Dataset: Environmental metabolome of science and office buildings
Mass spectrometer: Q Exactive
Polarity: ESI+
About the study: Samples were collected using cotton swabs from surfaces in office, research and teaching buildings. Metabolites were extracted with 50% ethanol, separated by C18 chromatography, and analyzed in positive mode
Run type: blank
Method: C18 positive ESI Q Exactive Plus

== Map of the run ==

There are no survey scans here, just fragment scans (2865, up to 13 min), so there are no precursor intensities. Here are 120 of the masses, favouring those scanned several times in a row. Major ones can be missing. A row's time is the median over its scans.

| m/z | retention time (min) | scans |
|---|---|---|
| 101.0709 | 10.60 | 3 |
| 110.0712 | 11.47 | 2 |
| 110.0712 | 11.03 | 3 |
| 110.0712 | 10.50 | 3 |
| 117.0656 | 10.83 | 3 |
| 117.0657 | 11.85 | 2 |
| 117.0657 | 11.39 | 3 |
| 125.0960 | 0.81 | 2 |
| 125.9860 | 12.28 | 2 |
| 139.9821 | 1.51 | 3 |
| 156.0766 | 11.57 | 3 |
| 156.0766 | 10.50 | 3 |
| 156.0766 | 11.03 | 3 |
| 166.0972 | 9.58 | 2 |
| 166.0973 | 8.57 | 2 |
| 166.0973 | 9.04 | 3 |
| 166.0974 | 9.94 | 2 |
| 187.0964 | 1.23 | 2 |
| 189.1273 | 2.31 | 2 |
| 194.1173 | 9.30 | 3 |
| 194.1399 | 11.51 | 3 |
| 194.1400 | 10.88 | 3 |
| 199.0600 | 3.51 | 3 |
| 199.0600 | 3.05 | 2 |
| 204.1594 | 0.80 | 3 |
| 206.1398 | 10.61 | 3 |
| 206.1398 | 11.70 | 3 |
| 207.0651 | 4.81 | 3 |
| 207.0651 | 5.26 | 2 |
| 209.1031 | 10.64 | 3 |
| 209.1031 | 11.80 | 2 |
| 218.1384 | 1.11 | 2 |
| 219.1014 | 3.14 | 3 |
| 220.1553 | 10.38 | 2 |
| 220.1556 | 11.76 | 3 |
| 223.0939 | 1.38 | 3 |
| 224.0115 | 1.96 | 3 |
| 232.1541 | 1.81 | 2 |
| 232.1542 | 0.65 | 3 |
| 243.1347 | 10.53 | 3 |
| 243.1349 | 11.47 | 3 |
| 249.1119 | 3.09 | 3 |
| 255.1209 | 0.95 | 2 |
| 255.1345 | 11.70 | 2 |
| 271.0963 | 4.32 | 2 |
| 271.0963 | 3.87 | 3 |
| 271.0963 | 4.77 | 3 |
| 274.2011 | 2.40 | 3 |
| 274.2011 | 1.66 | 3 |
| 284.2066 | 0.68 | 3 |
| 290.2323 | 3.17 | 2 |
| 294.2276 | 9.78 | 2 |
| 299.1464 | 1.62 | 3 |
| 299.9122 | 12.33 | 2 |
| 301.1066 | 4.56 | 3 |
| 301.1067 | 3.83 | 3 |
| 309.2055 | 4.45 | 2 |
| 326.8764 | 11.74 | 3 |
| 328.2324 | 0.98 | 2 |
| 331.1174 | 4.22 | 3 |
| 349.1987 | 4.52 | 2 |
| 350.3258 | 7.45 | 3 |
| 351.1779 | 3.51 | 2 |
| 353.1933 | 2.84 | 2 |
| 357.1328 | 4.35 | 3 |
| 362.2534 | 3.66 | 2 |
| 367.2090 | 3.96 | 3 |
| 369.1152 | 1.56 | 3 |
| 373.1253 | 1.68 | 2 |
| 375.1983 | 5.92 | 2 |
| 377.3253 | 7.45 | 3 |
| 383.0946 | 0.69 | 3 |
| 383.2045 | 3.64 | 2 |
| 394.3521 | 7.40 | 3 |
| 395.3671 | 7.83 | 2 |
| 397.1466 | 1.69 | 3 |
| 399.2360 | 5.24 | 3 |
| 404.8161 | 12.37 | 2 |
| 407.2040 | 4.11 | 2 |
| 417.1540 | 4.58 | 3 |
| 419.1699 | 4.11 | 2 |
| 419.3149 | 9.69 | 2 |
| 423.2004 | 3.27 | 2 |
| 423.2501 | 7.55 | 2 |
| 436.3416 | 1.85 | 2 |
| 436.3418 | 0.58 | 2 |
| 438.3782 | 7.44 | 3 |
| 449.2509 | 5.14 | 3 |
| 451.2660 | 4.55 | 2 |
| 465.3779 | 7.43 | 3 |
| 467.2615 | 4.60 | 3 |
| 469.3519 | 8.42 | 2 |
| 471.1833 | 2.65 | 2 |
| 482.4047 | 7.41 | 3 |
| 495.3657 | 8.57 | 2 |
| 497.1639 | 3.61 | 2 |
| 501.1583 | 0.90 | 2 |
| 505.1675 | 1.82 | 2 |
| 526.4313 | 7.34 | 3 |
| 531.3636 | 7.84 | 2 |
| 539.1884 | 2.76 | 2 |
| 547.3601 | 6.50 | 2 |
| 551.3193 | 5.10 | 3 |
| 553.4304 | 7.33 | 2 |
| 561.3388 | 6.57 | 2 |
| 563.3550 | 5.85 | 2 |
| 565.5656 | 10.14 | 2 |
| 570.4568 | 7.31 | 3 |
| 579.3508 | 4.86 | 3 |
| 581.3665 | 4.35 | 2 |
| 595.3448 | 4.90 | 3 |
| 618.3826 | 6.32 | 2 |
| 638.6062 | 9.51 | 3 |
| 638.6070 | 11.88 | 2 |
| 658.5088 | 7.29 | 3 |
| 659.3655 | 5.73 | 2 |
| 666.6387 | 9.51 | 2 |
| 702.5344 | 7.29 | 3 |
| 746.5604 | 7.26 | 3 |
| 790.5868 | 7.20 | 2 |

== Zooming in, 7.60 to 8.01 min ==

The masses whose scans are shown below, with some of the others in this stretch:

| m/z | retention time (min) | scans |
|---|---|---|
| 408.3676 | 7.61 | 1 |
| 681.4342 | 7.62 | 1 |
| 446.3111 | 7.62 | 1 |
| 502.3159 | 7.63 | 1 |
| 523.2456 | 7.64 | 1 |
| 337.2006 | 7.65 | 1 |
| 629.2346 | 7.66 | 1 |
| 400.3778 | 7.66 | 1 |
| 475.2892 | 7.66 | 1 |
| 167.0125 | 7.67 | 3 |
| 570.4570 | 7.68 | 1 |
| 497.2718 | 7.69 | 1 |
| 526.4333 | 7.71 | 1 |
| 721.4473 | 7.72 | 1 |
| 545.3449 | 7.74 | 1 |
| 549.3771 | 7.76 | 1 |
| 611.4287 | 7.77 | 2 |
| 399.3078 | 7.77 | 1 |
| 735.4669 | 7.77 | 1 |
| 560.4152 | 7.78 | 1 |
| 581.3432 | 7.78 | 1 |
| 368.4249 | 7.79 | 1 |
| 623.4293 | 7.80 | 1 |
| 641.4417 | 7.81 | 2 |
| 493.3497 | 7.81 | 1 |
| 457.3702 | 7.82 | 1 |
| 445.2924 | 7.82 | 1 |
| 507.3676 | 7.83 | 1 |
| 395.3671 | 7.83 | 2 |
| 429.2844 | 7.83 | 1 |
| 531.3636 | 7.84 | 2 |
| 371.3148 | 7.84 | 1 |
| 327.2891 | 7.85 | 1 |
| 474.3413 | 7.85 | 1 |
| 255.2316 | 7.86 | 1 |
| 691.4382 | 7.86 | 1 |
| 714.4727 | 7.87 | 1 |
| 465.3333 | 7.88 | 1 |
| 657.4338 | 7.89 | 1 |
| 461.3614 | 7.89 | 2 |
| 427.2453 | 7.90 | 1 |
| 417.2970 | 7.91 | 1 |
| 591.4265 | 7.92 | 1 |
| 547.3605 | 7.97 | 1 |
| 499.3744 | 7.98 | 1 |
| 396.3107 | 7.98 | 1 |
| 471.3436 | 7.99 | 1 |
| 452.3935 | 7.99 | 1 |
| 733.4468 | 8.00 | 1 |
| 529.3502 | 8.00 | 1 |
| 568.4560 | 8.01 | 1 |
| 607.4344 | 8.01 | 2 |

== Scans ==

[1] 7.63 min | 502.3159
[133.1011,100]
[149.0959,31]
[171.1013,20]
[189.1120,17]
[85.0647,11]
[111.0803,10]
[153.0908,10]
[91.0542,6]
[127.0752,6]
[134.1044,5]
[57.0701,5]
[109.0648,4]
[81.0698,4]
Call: Level 3: C29H40O6 | [M+NH4]+ | CCCc1ccc(C2OC(C(O)CO)C3OC(c4ccc(CCC)cc4)OC(CCC)C3O2)cc1 or isomer.
Fragment ions:
m/z 189.1120 C9H17O4+
m/z 171.1013 C9H15O3+
m/z 153.0908 C9H13O2+
m/z 149.0959 C10H13O+
m/z 133.1011 C10H13+
m/z 109.0648 C7H9O+
m/z 91.0542 C7H7+
m/z 85.0647 C5H9O+

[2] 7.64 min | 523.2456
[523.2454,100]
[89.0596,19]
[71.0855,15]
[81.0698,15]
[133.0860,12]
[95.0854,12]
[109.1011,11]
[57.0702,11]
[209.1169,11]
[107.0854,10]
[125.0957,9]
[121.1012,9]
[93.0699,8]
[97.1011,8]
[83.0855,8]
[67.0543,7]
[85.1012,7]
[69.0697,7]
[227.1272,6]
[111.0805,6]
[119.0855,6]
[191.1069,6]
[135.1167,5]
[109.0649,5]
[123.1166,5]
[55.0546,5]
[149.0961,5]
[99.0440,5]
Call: Comes out with scan 1, and together they fit one molecule, C29H40O6, as [M+NH4]+ there and [M+K]+ here. Tentatively CCCc1ccc(C2OC(C(O)CO)C3OC(c4ccc(CCC)cc4)OC(CCC)C3O2)cc1 (C29H40O6, [M+K]+). This ion alone may not settle the call. (p = 0.55).
Fragment ions:
m/z 523.2454 precursor
m/z 227.1272 C12H19O4+
m/z 209.1169 C12H17O3+
m/z 191.1069 C12H15O2+
m/z 149.0961 C10H13O+
m/z 135.1167 C10H15+
m/z 125.0957 C8H13O+
m/z 123.1166 C9H15+
m/z 121.1012 C9H13+
m/z 119.0855 C9H11+
m/z 111.0805 C7H11O+
m/z 109.1011 C8H13+
m/z 109.0649 C7H9O+
m/z 107.0854 C8H11+
m/z 99.0440 C5H7O2+
m/z 97.1011 C7H13+
m/z 95.0854 C7H11+
m/z 93.0699 C7H9+
m/z 85.1012 C6H13+
m/z 83.0855 C6H11+
m/z 81.0698 C6H9+
m/z 71.0855 C5H11+
m/z 69.0697 C5H9+
m/z 67.0543 C5H7+
m/z 57.0702 C4H9+
m/z 55.0546 C4H7+

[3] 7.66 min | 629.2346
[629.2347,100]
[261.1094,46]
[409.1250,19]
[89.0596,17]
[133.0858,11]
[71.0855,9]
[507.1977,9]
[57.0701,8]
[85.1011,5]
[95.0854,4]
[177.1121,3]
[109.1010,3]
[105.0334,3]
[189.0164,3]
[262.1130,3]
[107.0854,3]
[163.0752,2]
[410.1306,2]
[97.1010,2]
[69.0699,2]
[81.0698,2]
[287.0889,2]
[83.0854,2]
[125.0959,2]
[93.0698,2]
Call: Likely formula C34H38O10 ([M+Na]+, ion C34H38NaO10+). A better scan would help confirm this. (p = 0.77).
Fragment ions:
m/z 629.2347 precursor
m/z 507.1977 C27H32NaO8+
m/z 409.1250 C21H22NaO7+
m/z 287.0889 C14H16NaO5+
m/z 261.1094 C13H18NaO4+
m/z 189.0164 C8H6NaO4+
m/z 163.0752 C10H11O2+
m/z 125.0959 C8H13O+
m/z 109.1010 C8H13+
m/z 107.0854 C8H11+
m/z 105.0334 C7H5O+
m/z 97.1010 C7H13+
m/z 95.0854 C7H11+
m/z 93.0698 C7H9+
m/z 85.1011 C6H13+
m/z 83.0854 C6H11+
m/z 81.0698 C6H9+
m/z 71.0855 C5H11+
m/z 69.0699 C5H9+
m/z 57.0701 C4H9+

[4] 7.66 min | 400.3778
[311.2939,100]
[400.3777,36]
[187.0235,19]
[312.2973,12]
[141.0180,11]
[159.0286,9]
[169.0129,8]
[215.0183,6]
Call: Likely formula C24H50NO3 ([M]+, ion C24H50NO3+). (p = 0.80).
Fragment ions:
m/z 400.3777 precursor
m/z 311.2939 C20H39O2+ (C4H11NO lost)
Chance of each structure for C24H50NO3 [M]+:
2-hydroxyethyl-dimethyl-(2-octadecanoyloxyethyl)azanium, CCCCCCCCCCCCCCCCCC(=O)OCC[N+](C)(C)CCO (44%)
other (56%)

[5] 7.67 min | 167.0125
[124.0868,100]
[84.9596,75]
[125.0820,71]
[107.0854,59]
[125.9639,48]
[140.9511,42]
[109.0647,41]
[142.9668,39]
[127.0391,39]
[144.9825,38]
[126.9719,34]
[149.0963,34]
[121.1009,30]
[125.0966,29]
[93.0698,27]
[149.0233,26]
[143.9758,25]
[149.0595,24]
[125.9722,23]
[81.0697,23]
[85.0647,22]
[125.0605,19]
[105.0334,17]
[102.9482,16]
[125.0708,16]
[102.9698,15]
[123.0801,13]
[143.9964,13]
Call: Likely inorganic or metal-containing ion. A better scan would help confirm this. (p = 0.78)

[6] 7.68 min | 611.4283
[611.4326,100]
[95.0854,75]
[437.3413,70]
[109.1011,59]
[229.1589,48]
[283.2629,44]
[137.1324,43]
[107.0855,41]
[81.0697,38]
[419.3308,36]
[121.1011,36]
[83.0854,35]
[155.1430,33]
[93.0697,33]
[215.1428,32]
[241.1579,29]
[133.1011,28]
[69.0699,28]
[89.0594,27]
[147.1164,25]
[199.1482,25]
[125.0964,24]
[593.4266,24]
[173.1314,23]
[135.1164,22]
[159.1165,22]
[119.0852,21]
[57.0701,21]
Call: Ion formula C38H59O6+; adduct and structure open. (p = 0.93).
Fragment ions:
m/z 611.4326 precursor
m/z 437.3413 C30H45O2+
m/z 419.3308 C30H43O+
m/z 283.2629 C18H35O2+
m/z 241.1579 C17H21O+
m/z 229.1589 C16H21O+
m/z 215.1428 C15H19O+
m/z 199.1482 C15H19+
m/z 173.1314 C13H17+
m/z 159.1165 C12H15+
m/z 155.1430 C10H19O+
m/z 147.1164 C11H15+
m/z 137.1324 C10H17+
m/z 135.1164 C10H15+
m/z 133.1011 C10H13+
m/z 125.0964 C8H13O+
m/z 121.1011 C9H13+
m/z 119.0852 C9H11+
m/z 109.1011 C8H13+
m/z 107.0855 C8H11+
m/z 95.0854 C7H11+
m/z 93.0697 C7H9+
m/z 83.0854 C6H11+
m/z 81.0697 C6H9+
m/z 69.0699 C5H9+
m/z 57.0701 C4H9+

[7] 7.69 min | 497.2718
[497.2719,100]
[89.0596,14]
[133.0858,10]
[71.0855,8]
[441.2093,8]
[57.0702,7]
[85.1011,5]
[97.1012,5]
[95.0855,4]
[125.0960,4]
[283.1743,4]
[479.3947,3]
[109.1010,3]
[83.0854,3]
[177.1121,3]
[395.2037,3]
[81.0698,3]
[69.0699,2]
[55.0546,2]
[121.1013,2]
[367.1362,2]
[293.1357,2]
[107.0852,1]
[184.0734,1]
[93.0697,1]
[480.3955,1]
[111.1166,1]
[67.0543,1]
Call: Likely formula C24H42O9 ([M+Na]+, ion C24H42NaO9+). A better scan would help confirm this. (p = 0.86).
Fragment ions:
m/z 497.2719 precursor
m/z 441.2093 C20H34NaO9+ (C4H8 lost)
m/z 395.2037 C19H32NaO7+
m/z 367.1362 C16H24NaO8+
m/z 293.1357 C14H22NaO5+
m/z 283.1743 C12H27O7+
m/z 177.1121 C8H17O4+
m/z 133.0858 C6H13O3+
m/z 125.0960 C8H13O+
m/z 121.1013 C9H13+
m/z 111.1166 C8H15+
m/z 109.1010 C8H13+
m/z 107.0852 C8H11+
m/z 97.1012 C7H13+
m/z 95.0855 C7H11+
m/z 93.0697 C7H9+
m/z 89.0596 C4H9O2+
m/z 85.1011 C6H13+
m/z 83.0854 C6H11+
m/z 81.0698 C6H9+
m/z 71.0855 C5H11+
m/z 69.0699 C5H9+
m/z 67.0543 C5H7+
m/z 57.0702 C4H9+
m/z 55.0546 C4H7+

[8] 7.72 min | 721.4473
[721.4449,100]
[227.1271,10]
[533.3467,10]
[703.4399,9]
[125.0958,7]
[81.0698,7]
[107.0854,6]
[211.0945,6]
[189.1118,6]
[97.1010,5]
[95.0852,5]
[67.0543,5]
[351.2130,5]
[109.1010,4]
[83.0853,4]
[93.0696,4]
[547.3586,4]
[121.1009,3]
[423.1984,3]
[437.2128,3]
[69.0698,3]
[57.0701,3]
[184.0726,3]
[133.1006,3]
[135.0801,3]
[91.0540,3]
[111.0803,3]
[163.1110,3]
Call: Best ion formula, uncertain: C38H66NaO11+. This ion alone may not settle the call. (p = 0.63).
Fragment ions:
m/z 721.4449 precursor
m/z 703.4399 C38H64NaO10+ (H2O lost)
m/z 547.3586 C30H52NaO7+
m/z 533.3467 C31H49O7+
m/z 437.2128 C21H34NaO8+
m/z 423.1984 C20H32NaO8+
m/z 351.2130 C18H32NaO5+
m/z 227.1271 C12H19O4+
m/z 211.0945 C9H16NaO4+
m/z 189.1118 C9H17O4+
m/z 163.1110 C11H15O+
m/z 135.0801 C9H11O+
m/z 133.1006 C10H13+
m/z 125.0958 C8H13O+
m/z 121.1009 C9H13+
m/z 111.0803 C7H11O+
m/z 109.1010 C8H13+
m/z 107.0854 C8H11+
m/z 97.1010 C7H13+
m/z 95.0852 C7H11+
m/z 93.0696 C7H9+
m/z 91.0540 C7H7+
m/z 83.0853 C6H11+
m/z 81.0698 C6H9+
m/z 69.0698 C5H9+
m/z 67.0543 C5H7+
m/z 57.0701 C4H9+

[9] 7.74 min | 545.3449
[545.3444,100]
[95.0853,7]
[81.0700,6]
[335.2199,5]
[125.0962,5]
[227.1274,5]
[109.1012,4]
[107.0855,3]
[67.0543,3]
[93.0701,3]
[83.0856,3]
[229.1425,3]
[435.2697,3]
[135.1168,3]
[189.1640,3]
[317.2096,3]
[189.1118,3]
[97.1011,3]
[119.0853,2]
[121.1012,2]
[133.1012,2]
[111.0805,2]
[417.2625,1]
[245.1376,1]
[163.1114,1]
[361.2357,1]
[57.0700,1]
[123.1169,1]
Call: Likely formula C30H50O7 ([M+Na]+, ion C30H50NaO7+). (p = 0.75).
Fragment ions:
m/z 545.3444 precursor
m/z 417.2625 C25H37O5+
m/z 361.2357 C20H34NaO4+
m/z 335.2199 C18H32NaO4+
m/z 245.1376 C12H21O5+
m/z 229.1425 C12H21O4+
m/z 227.1274 C12H19O4+
m/z 189.1640 C14H21+
m/z 189.1118 C9H17O4+
m/z 163.1114 C11H15O+
m/z 135.1168 C10H15+
m/z 133.1012 C10H13+
m/z 125.0962 C8H13O+
m/z 123.1169 C9H15+
m/z 121.1012 C9H13+
m/z 119.0853 C9H11+
m/z 111.0805 C7H11O+
m/z 109.1012 C8H13+
m/z 107.0855 C8H11+
m/z 97.1011 C7H13+
m/z 95.0853 C7H11+
m/z 93.0701 C7H9+
m/z 83.0856 C6H11+
m/z 81.0700 C6H9+
m/z 67.0543 C5H7+
m/z 57.0700 C4H9+

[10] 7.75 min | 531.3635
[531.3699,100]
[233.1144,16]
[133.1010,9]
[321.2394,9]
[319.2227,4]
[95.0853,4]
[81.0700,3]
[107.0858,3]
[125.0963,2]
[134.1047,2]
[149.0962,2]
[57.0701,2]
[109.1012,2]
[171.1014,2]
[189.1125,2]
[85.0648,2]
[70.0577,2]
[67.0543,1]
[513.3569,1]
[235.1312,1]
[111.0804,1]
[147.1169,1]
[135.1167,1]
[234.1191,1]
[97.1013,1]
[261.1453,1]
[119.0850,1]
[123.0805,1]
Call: By mass alone: 171.1014 C9H15O3+, 149.0962 C10H13O+, 147.1169 C11H15+, 135.1167 C10H15+, 133.1010 C10H13+, 125.0963 C8H13O+, 123.0805 C8H11O+, 119.0850 C9H11+, 111.0804 C7H11O+, 109.1012 C8H13+, 107.0858 C8H11+, 97.1013 C7H13+, 95.0853 C7H11+, 85.0648 C5H9O+, 81.0700 C6H9+, 67.0543 C5H7+, 57.0701 C4H9+.

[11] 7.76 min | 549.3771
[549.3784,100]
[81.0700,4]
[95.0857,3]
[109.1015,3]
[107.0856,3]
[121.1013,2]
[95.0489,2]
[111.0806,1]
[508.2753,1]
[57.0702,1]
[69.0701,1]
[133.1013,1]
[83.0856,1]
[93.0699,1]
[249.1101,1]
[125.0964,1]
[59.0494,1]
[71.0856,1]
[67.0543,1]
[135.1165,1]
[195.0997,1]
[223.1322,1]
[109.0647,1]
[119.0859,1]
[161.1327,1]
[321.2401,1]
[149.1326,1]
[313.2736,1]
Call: Ion formula C24H57N2O9S+; adduct and structure open. This ion alone may not settle the call. (p = 0.92).
Fragment ions:
m/z 549.3784 precursor
m/z 223.1322 C13H19O3+
m/z 161.1327 C12H17+
m/z 149.1326 C11H17+
m/z 135.1165 C10H15+
m/z 133.1013 C10H13+
m/z 125.0964 C8H13O+
m/z 121.1013 C9H13+
m/z 119.0859 C9H11+
m/z 111.0806 C7H11O+
m/z 109.1015 C8H13+
m/z 109.0647 C7H9O+
m/z 107.0856 C8H11+
m/z 95.0857 C7H11+
m/z 95.0489 C6H7O+
m/z 93.0699 C7H9+
m/z 83.0856 C6H11+
m/z 81.0700 C6H9+
m/z 71.0856 C5H11+
m/z 69.0701 C5H9+
m/z 67.0543 C5H7+
m/z 59.0494 C3H7O+
m/z 57.0702 C4H9+

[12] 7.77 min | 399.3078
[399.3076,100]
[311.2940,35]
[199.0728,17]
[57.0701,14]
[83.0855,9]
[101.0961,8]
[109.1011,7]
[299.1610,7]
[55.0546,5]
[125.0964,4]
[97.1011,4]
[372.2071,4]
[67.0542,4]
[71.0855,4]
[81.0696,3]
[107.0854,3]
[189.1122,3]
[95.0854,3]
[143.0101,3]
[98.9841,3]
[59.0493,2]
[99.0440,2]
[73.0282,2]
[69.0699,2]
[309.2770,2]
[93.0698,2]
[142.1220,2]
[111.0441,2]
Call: Best ion formula, uncertain: C21H44NaO5+. (p = 0.56).
Fragment ions:
m/z 399.3076 precursor
m/z 311.2940 C20H39O2+
m/z 309.2770 C18H38NaO2+ (C3H6O3 lost)
m/z 189.1122 C9H17O4+
m/z 125.0964 C8H13O+
m/z 111.0441 C6H7O2+
m/z 109.1011 C8H13+
m/z 107.0854 C8H11+
m/z 101.0961 C6H13O+
m/z 99.0440 C5H7O2+
m/z 97.1011 C7H13+
m/z 95.0854 C7H11+
m/z 93.0698 C7H9+
m/z 83.0855 C6H11+
m/z 81.0696 C6H9+
m/z 73.0282 C3H5O2+
m/z 71.0855 C5H11+
m/z 69.0699 C5H9+
m/z 67.0542 C5H7+
m/z 59.0493 C3H7O+
m/z 57.0701 C4H9+
m/z 55.0546 C4H7+

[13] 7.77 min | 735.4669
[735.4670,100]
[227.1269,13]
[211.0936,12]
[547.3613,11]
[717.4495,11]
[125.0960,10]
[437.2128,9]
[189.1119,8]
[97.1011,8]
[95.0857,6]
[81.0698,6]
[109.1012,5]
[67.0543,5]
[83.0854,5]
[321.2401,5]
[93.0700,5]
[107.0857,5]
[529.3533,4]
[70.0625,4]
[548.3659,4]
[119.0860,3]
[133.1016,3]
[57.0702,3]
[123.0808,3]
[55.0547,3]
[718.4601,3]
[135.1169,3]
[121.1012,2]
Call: By mass alone: 135.1169 C10H15+, 125.0960 C8H13O+, 123.0808 C8H11O+, 121.1012 C9H13+, 109.1012 C8H13+, 107.0857 C8H11+, 97.1011 C7H13+, 95.0857 C7H11+, 93.0700 C7H9+, 83.0854 C6H11+, 81.0698 C6H9+, 67.0543 C5H7+, 57.0702 C4H9+, 55.0547 C4H7+.

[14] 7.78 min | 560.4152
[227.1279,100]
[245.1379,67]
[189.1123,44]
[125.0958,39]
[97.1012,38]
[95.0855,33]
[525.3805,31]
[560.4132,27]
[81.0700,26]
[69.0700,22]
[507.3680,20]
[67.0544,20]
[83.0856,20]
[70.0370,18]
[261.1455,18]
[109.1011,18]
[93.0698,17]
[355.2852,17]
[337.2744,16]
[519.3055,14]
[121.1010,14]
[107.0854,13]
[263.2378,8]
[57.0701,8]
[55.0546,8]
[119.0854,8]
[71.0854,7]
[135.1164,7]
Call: Best ion formula, uncertain: C30H58NO8+.
Fragment ions:
m/z 560.4132 precursor
m/z 507.3680 C30H51O6+ (2 H2O + NH3 lost)
m/z 337.2744 C21H37O3+
m/z 245.1379 C12H21O5+
m/z 227.1279 C12H19O4+
m/z 189.1123 C9H17O4+
m/z 135.1164 C10H15+
m/z 125.0958 C8H13O+
m/z 121.1010 C9H13+
m/z 119.0854 C9H11+
m/z 109.1011 C8H13+
m/z 107.0854 C8H11+
m/z 97.1012 C7H13+
m/z 95.0855 C7H11+
m/z 93.0698 C7H9+
m/z 83.0856 C6H11+
m/z 81.0700 C6H9+
m/z 71.0854 C5H11+
m/z 69.0700 C5H9+
m/z 67.0544 C5H7+
m/z 57.0701 C4H9+
m/z 55.0546 C4H7+

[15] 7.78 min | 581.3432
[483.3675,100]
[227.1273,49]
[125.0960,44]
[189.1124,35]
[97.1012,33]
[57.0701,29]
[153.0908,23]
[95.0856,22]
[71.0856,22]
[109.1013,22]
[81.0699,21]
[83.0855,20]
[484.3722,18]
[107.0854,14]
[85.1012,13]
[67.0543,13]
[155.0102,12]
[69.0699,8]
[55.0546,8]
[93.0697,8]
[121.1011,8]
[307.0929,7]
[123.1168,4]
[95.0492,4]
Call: Probably PA 25:1;O2, C28H53O10P, as [M+H]+. (p = 0.84).
Fragment ions:
m/z 483.3675 C28H51O6+ (H3PO4 lost)
m/z 307.0929 C12H20O7P+
m/z 227.1273 C12H19O4+
m/z 189.1124 C9H17O4+
m/z 155.0102 C3H8O5P+
m/z 153.0908 C9H13O2+
m/z 125.0960 C8H13O+
m/z 123.1168 C9H15+
m/z 121.1011 C9H13+
m/z 109.1013 C8H13+
m/z 107.0854 C8H11+
m/z 97.1012 C7H13+
m/z 95.0856 C7H11+
m/z 95.0492 C6H7O+
m/z 93.0697 C7H9+
m/z 85.1012 C6H13+
m/z 83.0855 C6H11+
m/z 81.0699 C6H9+
m/z 71.0856 C5H11+
m/z 69.0699 C5H9+
m/z 67.0543 C5H7+
m/z 57.0701 C4H9+
m/z 55.0546 C4H7+

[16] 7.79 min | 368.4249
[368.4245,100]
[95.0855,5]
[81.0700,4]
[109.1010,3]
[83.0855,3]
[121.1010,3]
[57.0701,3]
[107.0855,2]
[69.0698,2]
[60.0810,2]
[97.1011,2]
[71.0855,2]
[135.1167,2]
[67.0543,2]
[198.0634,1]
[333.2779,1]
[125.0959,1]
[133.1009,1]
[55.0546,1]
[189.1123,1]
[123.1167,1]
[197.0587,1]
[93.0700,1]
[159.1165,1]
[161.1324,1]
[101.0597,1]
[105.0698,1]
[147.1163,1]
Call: Best ion formula, uncertain: C25H54N+.

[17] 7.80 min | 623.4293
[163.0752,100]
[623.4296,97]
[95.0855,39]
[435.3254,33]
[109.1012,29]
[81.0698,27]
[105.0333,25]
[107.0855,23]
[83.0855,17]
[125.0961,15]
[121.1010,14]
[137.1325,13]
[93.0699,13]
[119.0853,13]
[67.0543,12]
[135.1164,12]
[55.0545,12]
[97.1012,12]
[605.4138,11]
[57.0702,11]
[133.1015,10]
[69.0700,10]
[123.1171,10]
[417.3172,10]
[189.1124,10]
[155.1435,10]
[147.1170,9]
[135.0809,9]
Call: Ion formula C39H59O6+; adduct and structure open. A better scan would help confirm this. (p = 0.91).
Fragment ions:
m/z 623.4296 precursor
m/z 435.3254 C30H43O2+
m/z 189.1124 C9H17O4+
m/z 163.0752 C10H11O2+
m/z 155.1435 C10H19O+
m/z 147.1170 C11H15+
m/z 137.1325 C10H17+
m/z 135.1164 C10H15+
m/z 135.0809 C9H11O+
m/z 133.1015 C10H13+
m/z 125.0961 C8H13O+
m/z 123.1171 C9H15+
m/z 121.1010 C9H13+
m/z 119.0853 C9H11+
m/z 109.1012 C8H13+
m/z 107.0855 C8H11+
m/z 105.0333 C7H5O+
m/z 97.1012 C7H13+
m/z 95.0855 C7H11+
m/z 93.0699 C7H9+
m/z 83.0855 C6H11+
m/z 81.0698 C6H9+
m/z 69.0700 C5H9+
m/z 67.0543 C5H7+
m/z 57.0702 C4H9+
m/z 55.0545 C4H7+

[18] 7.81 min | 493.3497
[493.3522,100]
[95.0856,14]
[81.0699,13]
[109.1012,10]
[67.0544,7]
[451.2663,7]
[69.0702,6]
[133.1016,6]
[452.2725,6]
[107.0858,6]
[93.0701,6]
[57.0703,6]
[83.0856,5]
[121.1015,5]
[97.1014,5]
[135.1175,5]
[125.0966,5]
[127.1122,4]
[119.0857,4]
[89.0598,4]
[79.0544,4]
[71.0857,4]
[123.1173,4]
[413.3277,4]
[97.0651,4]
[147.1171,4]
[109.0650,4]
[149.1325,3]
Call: Best ion formula, uncertain: C27H50NaO6+.
Fragment ions:
m/z 493.3522 precursor
m/z 149.1325 C11H17+
m/z 147.1171 C11H15+
m/z 135.1175 C10H15+
m/z 133.1016 C10H13+
m/z 127.1122 C8H15O+
m/z 125.0966 C8H13O+
m/z 123.1173 C9H15+
m/z 121.1015 C9H13+
m/z 119.0857 C9H11+
m/z 109.1012 C8H13+
m/z 109.0650 C7H9O+
m/z 107.0858 C8H11+
m/z 97.1014 C7H13+
m/z 97.0651 C6H9O+
m/z 95.0856 C7H11+
m/z 93.0701 C7H9+
m/z 83.0856 C6H11+
m/z 81.0699 C6H9+
m/z 79.0544 C6H7+
m/z 71.0857 C5H11+
m/z 69.0702 C5H9+
m/z 67.0544 C5H7+
m/z 57.0703 C4H9+

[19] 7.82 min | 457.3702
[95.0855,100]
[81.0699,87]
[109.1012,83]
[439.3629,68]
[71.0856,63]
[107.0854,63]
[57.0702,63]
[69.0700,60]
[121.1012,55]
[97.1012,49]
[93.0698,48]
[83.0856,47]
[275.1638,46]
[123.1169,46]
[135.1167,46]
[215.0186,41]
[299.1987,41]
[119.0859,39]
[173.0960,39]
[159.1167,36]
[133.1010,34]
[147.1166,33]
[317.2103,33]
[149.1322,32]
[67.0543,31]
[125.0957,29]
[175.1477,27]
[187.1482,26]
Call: By mass alone: 159.1167 C12H15+, 149.1322 C11H17+, 147.1166 C11H15+, 135.1167 C10H15+, 133.1010 C10H13+, 125.0957 C8H13O+, 123.1169 C9H15+, 121.1012 C9H13+, 119.0859 C9H11+, 109.1012 C8H13+, 107.0854 C8H11+, 97.1012 C7H13+, 95.0855 C7H11+, 93.0698 C7H9+, 83.0856 C6H11+, 81.0699 C6H9+, 71.0856 C5H11+, 69.0700 C5H9+, 67.0543 C5H7+, 57.0702 C4H9+. Tentative formulas, best first: C27H53O3S+ 0.41.

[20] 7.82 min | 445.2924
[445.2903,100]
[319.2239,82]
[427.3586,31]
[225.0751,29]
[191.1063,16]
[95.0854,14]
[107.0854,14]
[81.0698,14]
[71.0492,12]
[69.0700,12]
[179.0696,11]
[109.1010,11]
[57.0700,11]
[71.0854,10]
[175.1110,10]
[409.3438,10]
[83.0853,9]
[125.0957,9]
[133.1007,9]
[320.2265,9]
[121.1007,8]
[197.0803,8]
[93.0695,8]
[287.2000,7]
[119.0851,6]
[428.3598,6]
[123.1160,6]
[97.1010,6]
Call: Best ion formula, uncertain: C25H42NaO5+. The call may need more than this one scan. (p = 0.63).
Fragment ions:
m/z 445.2903 precursor
m/z 319.2239 C18H32NaO3+
m/z 287.2000 C19H27O2+
m/z 225.0751 C11H13O5+
m/z 197.0803 C10H13O4+
m/z 191.1063 C12H15O2+
m/z 179.0696 C10H11O3+
m/z 175.1110 C12H15O+
m/z 133.1007 C10H13+
m/z 125.0957 C8H13O+
m/z 123.1160 C9H15+
m/z 121.1007 C9H13+
m/z 119.0851 C9H11+
m/z 109.1010 C8H13+
m/z 107.0854 C8H11+
m/z 97.1010 C7H13+
m/z 95.0854 C7H11+
m/z 93.0695 C7H9+
m/z 83.0853 C6H11+
m/z 81.0698 C6H9+
m/z 71.0854 C5H11+
m/z 71.0492 C4H7O+
m/z 69.0700 C5H9+
m/z 57.0700 C4H9+

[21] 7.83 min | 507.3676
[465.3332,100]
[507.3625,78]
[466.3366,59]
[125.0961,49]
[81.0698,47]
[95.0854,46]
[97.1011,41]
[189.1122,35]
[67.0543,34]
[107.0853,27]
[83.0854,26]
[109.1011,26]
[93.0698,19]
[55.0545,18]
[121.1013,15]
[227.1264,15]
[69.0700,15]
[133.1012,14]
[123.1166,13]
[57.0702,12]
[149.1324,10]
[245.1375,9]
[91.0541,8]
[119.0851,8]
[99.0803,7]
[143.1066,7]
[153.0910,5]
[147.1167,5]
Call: By mass alone: 149.1324 C11H17+, 143.1066 C8H15O2+, 133.1012 C10H13+, 125.0961 C8H13O+, 123.1166 C9H15+, 121.1013 C9H13+, 119.0851 C9H11+, 109.1011 C8H13+, 107.0853 C8H11+, 99.0803 C6H11O+, 97.1011 C7H13+, 95.0854 C7H11+, 93.0698 C7H9+, 91.0541 C7H7+, 83.0854 C6H11+, 81.0698 C6H9+, 69.0700 C5H9+, 67.0543 C5H7+, 57.0702 C4H9+, 55.0545 C4H7+.

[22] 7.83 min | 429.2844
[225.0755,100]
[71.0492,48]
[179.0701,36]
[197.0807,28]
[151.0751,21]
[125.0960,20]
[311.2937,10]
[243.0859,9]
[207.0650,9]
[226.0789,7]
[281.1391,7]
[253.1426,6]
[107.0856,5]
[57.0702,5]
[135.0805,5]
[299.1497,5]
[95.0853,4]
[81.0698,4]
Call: Likely formula C23H40O7 ([M+H]+, ion C23H41O7+). (p = 0.89).
Fragment ions:
m/z 311.2937 C20H39O2+
m/z 253.1426 C14H21O4+
m/z 243.0859 C11H15O6+
m/z 225.0755 C11H13O5+
m/z 207.0650 C11H11O4+
m/z 197.0807 C10H13O4+
m/z 179.0701 C10H11O3+
m/z 151.0751 C9H11O2+
m/z 135.0805 C9H11O+
m/z 125.0960 C8H13O+
m/z 107.0856 C8H11+
m/z 95.0853 C7H11+
m/z 81.0698 C6H9+
m/z 71.0492 C4H7O+
m/z 57.0702 C4H9+

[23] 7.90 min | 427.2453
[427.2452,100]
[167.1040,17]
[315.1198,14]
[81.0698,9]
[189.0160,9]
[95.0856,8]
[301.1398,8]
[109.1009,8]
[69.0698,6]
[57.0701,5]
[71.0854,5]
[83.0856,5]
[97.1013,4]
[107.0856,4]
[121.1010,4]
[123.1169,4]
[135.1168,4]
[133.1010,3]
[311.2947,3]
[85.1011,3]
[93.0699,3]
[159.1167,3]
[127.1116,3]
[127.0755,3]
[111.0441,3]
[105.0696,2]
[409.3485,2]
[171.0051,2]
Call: Likely formula C24H36O5 ([M+Na]+, ion C24H36NaO5+). (p = 0.93).
Fragment ions:
m/z 427.2452 precursor
m/z 315.1198 C16H20NaO5+
m/z 301.1398 C16H22NaO4+
m/z 189.0160 C8H6NaO4+
m/z 167.1040 C8H16NaO2+
m/z 159.1167 C12H15+
m/z 135.1168 C10H15+
m/z 133.1010 C10H13+
m/z 127.1116 C8H15O+
m/z 127.0755 C7H11O2+
m/z 123.1169 C9H15+
m/z 121.1010 C9H13+
m/z 111.0441 C6H7O2+
m/z 109.1009 C8H13+
m/z 107.0856 C8H11+
m/z 105.0696 C8H9+
m/z 97.1013 C7H13+
m/z 95.0856 C7H11+
m/z 93.0699 C7H9+
m/z 85.1011 C6H13+
m/z 83.0856 C6H11+
m/z 81.0698 C6H9+
m/z 71.0854 C5H11+
m/z 69.0698 C5H9+
m/z 57.0701 C4H9+

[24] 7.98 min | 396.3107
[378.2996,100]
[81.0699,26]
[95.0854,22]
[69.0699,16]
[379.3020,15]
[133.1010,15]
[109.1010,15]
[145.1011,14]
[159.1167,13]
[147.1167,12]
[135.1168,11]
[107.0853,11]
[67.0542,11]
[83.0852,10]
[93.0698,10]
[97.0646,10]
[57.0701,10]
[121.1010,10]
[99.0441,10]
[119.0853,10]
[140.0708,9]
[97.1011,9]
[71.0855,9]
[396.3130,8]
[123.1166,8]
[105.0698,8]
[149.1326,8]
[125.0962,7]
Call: Ion formula C23H42NO4+; adduct and structure open. (p = 0.97).
Fragment ions:
m/z 396.3130 precursor
m/z 378.2996 C23H40NO3+ (H2O lost)
m/z 159.1167 C12H15+
m/z 149.1326 C11H17+
m/z 147.1167 C11H15+
m/z 145.1011 C11H13+
m/z 140.0708 C7H10NO2+
m/z 135.1168 C10H15+
m/z 133.1010 C10H13+
m/z 125.0962 C8H13O+
m/z 123.1166 C9H15+
m/z 121.1010 C9H13+
m/z 119.0853 C9H11+
m/z 109.1010 C8H13+
m/z 107.0853 C8H11+
m/z 105.0698 C8H9+
m/z 99.0441 C5H7O2+
m/z 97.1011 C7H13+
m/z 97.0646 C6H9O+
m/z 95.0854 C7H11+
m/z 93.0698 C7H9+
m/z 83.0852 C6H11+
m/z 81.0699 C6H9+
m/z 71.0855 C5H11+
m/z 69.0699 C5H9+
m/z 67.0542 C5H7+
m/z 57.0701 C4H9+

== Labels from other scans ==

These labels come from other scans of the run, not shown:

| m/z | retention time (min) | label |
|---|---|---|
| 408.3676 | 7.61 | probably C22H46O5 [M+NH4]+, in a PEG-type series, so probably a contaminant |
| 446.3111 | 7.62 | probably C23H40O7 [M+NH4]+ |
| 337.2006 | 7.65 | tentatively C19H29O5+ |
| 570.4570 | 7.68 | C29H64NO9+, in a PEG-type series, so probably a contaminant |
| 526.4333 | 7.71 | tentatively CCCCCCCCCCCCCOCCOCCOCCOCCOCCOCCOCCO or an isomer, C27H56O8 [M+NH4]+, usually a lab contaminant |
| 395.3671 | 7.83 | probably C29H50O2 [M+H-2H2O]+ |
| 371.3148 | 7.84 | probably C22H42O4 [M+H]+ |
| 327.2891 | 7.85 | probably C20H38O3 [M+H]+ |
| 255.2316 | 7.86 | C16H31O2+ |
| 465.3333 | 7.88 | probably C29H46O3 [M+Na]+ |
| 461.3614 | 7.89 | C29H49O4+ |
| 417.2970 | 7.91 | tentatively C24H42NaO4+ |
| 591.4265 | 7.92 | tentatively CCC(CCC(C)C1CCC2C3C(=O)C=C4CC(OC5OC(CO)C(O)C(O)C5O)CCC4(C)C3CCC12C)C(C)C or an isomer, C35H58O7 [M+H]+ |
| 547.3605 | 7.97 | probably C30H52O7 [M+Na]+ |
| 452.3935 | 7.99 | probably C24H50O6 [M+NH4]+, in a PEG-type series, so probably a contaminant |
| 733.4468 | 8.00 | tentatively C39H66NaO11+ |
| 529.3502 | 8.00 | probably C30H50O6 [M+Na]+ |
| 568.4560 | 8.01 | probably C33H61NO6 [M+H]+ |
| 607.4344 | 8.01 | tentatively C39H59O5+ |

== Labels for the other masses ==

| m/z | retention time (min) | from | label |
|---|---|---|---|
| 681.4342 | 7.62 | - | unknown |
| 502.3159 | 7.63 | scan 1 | tentatively CCCc1ccc(C2OC(C(O)CO)C3OC(c4ccc(CCC)cc4)OC(CCC)C3O2)cc1 or an isomer, C29H40O6 [M+NH4]+ |
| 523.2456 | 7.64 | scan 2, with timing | probably [M+K]+ of the molecule that gives 502.3159 (C29H40O6) |
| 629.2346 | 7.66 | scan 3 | probably C34H38O10 [M+Na]+ |
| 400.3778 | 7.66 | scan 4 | probably C24H50NO3 [M]+ |
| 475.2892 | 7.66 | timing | probably [M+H]+ of the molecule that gives 497.2718 (C24H42O9) |
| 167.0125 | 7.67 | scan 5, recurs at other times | probably an inorganic or metal-containing ion (perhaps background, or a peak's tail) |
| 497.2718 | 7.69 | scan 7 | probably C24H42O9 [M+Na]+ |
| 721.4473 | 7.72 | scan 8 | tentatively C38H66NaO11+ |
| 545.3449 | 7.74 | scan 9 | probably C30H50O7 [M+Na]+ |
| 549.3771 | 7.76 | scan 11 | probably C24H57N2O9S+ |
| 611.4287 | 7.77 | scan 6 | C38H59O6+ |
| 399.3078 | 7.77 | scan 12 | tentatively C21H44NaO5+ |
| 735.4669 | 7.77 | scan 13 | unknown |
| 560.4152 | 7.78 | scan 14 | tentatively C30H58NO8+ |
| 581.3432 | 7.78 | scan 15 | likely PA 25:1;O2, C28H53O10P [M+H]+ |
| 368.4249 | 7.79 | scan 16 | tentatively C25H54N+ |
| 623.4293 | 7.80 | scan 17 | probably C39H59O6+ |
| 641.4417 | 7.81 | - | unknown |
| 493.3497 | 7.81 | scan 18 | tentatively C27H50NaO6+ |
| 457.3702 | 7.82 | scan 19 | unknown |
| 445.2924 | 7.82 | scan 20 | tentatively C25H42NaO5+ |
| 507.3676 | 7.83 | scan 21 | unknown |
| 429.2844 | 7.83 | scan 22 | probably C23H40O7 [M+H]+ |
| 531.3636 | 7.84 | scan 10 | unknown |
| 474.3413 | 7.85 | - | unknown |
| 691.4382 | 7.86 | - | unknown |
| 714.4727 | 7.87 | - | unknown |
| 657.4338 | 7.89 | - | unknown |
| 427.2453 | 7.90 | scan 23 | probably C24H36O5 [M+Na]+ |
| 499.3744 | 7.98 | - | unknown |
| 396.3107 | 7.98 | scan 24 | C23H42NO4+ |
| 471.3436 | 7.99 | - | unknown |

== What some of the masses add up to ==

- At 7.63 min, 2 masses probably come from one molecule, tentatively CCCc1ccc(C2OC(C(O)CO)C3OC(c4ccc(CCC)cc4)OC(CCC)C3O2)cc1 or an isomer (C29H40O6): 502.3159 [M+NH4]+ and 523.2456 [M+K]+.
- At 7.69 min, 2 masses probably come from one molecule, C24H42O9: 497.2718 [M+Na]+ and 475.2892 [M+H]+.